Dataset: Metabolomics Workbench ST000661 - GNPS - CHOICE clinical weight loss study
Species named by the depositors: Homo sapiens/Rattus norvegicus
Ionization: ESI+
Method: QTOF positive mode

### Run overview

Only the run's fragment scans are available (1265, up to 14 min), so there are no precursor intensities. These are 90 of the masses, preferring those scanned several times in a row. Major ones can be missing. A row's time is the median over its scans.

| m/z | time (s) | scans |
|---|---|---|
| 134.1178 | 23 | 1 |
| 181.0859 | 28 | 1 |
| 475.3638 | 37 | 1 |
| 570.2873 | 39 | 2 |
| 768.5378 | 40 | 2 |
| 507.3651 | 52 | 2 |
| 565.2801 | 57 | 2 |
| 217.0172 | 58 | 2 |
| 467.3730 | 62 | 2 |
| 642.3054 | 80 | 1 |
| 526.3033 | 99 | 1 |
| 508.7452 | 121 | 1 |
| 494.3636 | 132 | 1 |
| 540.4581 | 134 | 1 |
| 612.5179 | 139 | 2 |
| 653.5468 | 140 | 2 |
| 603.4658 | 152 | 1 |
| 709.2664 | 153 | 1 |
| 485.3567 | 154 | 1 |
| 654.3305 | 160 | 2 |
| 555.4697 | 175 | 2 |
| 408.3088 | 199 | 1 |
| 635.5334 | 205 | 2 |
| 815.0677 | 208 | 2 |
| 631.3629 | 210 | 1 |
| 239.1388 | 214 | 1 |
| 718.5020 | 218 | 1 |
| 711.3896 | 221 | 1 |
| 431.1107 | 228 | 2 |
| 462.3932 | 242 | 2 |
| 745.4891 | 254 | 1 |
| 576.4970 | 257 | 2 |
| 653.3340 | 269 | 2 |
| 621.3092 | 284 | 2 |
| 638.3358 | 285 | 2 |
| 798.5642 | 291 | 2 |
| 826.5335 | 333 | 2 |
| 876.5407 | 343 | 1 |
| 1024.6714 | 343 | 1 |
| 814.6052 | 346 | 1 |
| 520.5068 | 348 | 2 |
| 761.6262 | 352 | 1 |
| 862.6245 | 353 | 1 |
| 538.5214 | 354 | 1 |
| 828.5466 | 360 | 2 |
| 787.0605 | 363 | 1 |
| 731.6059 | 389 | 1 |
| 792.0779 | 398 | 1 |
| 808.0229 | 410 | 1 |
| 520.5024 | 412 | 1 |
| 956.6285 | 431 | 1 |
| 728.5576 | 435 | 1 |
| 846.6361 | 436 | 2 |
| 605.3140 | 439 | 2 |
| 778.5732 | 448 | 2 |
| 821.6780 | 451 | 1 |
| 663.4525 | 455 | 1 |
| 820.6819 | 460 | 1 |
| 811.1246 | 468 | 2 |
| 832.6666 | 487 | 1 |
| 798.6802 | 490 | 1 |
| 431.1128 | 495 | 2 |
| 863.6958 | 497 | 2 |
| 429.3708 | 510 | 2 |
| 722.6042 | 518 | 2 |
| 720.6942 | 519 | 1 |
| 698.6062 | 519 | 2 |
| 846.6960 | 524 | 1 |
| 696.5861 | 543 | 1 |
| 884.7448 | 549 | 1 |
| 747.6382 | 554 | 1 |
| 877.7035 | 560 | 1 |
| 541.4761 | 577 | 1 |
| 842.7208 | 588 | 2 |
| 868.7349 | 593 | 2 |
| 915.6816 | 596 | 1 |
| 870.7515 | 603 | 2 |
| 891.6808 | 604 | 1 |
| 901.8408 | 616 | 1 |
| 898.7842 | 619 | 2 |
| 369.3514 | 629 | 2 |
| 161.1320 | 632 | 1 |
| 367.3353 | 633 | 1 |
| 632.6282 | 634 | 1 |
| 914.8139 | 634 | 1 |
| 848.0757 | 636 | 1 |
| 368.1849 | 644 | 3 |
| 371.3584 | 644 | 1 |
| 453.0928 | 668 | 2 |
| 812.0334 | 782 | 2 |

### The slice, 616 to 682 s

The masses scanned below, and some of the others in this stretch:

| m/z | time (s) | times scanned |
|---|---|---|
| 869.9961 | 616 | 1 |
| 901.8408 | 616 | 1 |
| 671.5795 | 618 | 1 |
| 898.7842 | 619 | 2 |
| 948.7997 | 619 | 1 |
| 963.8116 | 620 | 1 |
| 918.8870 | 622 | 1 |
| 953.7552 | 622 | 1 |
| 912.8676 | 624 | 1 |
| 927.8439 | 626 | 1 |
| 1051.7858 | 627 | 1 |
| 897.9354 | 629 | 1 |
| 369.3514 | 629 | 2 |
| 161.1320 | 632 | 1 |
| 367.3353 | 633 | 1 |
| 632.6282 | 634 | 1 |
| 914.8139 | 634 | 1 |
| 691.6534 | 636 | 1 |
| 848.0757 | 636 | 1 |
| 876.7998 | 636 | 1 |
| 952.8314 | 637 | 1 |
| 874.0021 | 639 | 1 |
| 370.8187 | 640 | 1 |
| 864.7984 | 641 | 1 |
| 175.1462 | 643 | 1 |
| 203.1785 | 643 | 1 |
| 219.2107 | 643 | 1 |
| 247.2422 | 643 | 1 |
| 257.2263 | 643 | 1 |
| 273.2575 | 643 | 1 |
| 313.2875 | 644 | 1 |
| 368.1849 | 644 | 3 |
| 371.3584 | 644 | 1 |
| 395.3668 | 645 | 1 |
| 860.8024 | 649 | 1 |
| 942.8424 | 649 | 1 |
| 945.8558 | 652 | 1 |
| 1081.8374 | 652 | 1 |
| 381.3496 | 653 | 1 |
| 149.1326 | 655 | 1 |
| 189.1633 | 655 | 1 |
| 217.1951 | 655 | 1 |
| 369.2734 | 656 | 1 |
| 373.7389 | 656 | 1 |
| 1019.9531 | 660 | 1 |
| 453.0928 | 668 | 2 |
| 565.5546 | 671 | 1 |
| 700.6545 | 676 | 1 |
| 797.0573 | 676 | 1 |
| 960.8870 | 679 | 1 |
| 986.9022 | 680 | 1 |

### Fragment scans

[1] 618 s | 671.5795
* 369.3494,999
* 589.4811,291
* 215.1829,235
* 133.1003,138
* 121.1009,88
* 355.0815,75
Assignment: Likely the lipid CE 20:5 (C47H74O2, [M+H]+). (p = 0.73).
Annotated peaks: m/z 369.3494 C27H45+; m/z 133.1003 C10H13+; m/z 121.1009 C9H13+

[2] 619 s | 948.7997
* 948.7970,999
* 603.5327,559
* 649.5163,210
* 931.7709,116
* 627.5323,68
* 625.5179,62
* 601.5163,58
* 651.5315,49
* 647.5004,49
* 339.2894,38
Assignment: triacylglycerol; TG 58:8; C61H102O6; [M+NH4]+. Sum composition; the individual chains are not resolved.
Annotated peaks: m/z 948.7970 C61H106NO6+ precursor; m/z 931.7709 C61H103O6+ (loss of NH3); m/z 651.5315 C43H71O4+; m/z 649.5163 C43H69O4+; m/z 647.5004 C43H67O4+; m/z 627.5323 C41H71O4+; m/z 625.5179 C41H69O4+; m/z 603.5327 C39H71O4+; m/z 601.5163 C39H69O4+; m/z 339.2894 C21H39O3+

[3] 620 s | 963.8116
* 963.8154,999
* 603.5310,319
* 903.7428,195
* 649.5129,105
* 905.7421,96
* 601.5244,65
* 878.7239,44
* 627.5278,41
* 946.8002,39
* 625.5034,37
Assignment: Tentative composition C62H108NO6+. What was isolated is the M+1 isotope of that ion. (p = 0.65)

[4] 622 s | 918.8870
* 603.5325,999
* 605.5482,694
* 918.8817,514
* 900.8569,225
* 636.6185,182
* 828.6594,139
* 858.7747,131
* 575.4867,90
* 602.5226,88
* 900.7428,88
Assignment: Tentative composition C59H116NO5+.

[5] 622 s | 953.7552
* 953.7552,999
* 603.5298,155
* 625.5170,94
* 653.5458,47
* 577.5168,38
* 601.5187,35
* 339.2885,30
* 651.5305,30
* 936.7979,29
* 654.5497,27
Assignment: Comes out with scan 2, and the two masses fit one molecule, C61H102O6, as [M+NH4]+ there and [M+Na]+ here. That would make the ion C61H102NaO6+.
Annotated peaks: m/z 953.7552 C61H102NaO6+ precursor; m/z 653.5458 C41H74NaO4+; m/z 651.5305 C41H72NaO4+; m/z 603.5298 C37H72NaO4+

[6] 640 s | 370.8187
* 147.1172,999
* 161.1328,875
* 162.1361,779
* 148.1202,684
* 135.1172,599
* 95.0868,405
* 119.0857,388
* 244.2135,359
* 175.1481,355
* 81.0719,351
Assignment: By mass alone: 161.1328 C12H17+, 147.1172 C11H15+, 135.1172 C10H15+, 119.0857 C9H11+, 95.0868 C7H11+.

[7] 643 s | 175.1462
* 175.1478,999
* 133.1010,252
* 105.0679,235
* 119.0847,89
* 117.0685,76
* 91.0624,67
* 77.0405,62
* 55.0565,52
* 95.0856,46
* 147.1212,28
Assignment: Precursor loses C4H8 to 119.0847. By mass alone: 133.1010 C10H13+, 95.0856 C7H11+.

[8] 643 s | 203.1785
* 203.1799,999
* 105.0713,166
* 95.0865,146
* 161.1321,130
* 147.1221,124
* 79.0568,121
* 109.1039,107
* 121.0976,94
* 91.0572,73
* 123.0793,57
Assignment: Ion formula C15H23+; adduct and structure open.

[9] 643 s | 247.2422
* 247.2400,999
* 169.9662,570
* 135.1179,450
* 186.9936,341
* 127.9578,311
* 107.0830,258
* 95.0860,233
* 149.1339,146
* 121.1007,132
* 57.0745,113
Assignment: By mass alone: 135.1179 C10H15+, 121.1007 C9H13+, 95.0860 C7H11+.

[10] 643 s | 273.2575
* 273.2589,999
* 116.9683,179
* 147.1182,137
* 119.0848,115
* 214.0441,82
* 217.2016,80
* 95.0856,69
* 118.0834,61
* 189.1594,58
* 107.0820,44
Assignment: Tentative composition C20H33+.

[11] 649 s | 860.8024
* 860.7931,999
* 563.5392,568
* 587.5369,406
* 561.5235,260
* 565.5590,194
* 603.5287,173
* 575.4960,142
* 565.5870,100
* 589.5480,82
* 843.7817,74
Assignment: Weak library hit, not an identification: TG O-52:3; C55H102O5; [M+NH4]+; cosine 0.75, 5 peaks. Precursor loses NH3 to 843.7817.

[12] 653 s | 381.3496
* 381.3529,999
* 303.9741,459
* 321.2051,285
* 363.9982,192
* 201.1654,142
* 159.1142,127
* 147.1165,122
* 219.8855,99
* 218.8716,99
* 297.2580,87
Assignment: By mass alone: 147.1165 C11H15+.

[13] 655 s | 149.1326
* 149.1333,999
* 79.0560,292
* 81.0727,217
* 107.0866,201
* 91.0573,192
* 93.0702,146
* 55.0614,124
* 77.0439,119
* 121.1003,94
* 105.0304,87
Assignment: Ion formula C11H17+; adduct and structure open.

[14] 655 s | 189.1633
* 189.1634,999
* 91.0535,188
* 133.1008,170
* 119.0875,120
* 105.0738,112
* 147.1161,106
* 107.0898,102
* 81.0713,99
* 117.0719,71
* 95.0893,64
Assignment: Tentative composition C14H21+. May be an in-source fragment.

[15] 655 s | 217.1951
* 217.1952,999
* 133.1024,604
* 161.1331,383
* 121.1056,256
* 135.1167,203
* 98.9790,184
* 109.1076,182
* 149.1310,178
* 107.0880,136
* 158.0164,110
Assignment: Tentative composition C16H25+.

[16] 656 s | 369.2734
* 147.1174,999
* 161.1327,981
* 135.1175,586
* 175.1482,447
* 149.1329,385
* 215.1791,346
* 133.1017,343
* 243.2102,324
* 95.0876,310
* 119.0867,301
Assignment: Formula candidates: C20H37N2O4+ 0.45. By mass alone: 161.1327 C12H17+, 149.1329 C11H17+, 147.1174 C11H15+, 135.1175 C10H15+, 133.1017 C10H13+, 119.0867 C9H11+.

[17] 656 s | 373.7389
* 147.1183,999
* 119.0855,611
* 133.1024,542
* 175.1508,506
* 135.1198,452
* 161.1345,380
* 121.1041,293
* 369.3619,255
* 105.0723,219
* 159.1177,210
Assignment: By mass alone: 159.1177 C12H15+, 133.1024 C10H13+, 119.0855 C9H11+.

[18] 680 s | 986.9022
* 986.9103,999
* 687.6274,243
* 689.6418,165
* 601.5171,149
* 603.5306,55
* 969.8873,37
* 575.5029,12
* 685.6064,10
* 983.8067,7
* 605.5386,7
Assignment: Tentative composition C63H120NO6+.
Annotated peaks: m/z 986.9103 C63H120NO6+ precursor; m/z 969.8873 C63H117O6+ (loss of NH3); m/z 689.6418 C45H85O4+; m/z 687.6274 C45H83O4+; m/z 601.5171 C39H69O4+; m/z 575.5029 C37H67O4+

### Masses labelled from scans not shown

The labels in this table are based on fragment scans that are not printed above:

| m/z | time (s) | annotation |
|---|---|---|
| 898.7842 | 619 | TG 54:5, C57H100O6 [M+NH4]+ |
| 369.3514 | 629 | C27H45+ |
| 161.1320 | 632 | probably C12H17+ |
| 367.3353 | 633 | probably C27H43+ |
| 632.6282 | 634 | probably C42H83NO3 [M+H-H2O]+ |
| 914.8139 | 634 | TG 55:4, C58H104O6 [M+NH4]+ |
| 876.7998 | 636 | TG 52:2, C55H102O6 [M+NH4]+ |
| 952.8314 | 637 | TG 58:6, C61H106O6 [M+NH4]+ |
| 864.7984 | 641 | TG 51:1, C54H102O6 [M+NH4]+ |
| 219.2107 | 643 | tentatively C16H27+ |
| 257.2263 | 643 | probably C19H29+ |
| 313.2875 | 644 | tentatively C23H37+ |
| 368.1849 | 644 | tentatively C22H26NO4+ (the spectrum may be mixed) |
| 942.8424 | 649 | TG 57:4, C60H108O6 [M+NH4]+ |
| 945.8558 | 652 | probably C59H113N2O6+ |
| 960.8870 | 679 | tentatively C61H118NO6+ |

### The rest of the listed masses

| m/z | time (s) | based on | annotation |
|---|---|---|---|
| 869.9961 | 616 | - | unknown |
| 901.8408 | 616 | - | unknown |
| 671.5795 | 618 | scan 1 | likely CE 20:5, C47H74O2 [M+H]+ |
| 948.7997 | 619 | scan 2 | TG 58:8, C61H102O6 [M+NH4]+ |
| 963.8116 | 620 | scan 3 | perhaps an isotope peak of C62H108NO6+ |
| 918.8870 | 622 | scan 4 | tentatively C59H116NO5+ |
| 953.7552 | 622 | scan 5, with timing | probably [M+Na]+ of the molecule that gives 948.7997 (TG 58:8) |
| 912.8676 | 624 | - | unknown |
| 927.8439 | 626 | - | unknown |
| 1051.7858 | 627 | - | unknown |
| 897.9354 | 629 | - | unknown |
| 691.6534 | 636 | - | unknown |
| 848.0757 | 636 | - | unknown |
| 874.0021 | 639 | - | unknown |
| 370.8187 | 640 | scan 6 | unknown |
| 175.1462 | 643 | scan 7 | unknown |
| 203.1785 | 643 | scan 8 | probably C15H23+ |
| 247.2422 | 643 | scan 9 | unknown |
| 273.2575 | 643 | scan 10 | tentatively C20H33+ |
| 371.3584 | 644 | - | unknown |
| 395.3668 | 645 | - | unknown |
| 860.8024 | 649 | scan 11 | unknown |
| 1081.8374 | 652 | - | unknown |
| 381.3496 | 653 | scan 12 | unknown |
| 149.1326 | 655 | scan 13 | probably C11H17+ |
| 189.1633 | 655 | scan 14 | tentatively C14H21+ |
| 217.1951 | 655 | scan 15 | tentatively C16H25+ |
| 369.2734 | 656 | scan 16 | unknown |
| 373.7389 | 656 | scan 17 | unknown |
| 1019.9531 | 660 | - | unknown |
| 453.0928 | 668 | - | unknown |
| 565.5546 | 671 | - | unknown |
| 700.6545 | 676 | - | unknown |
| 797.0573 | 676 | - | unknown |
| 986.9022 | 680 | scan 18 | tentatively C63H120NO6+ |

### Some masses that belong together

- At 619 s, 2 masses probably come from one molecule, TG 58:8 (C61H102O6): 948.7997 [M+NH4]+ and 953.7552 [M+Na]+.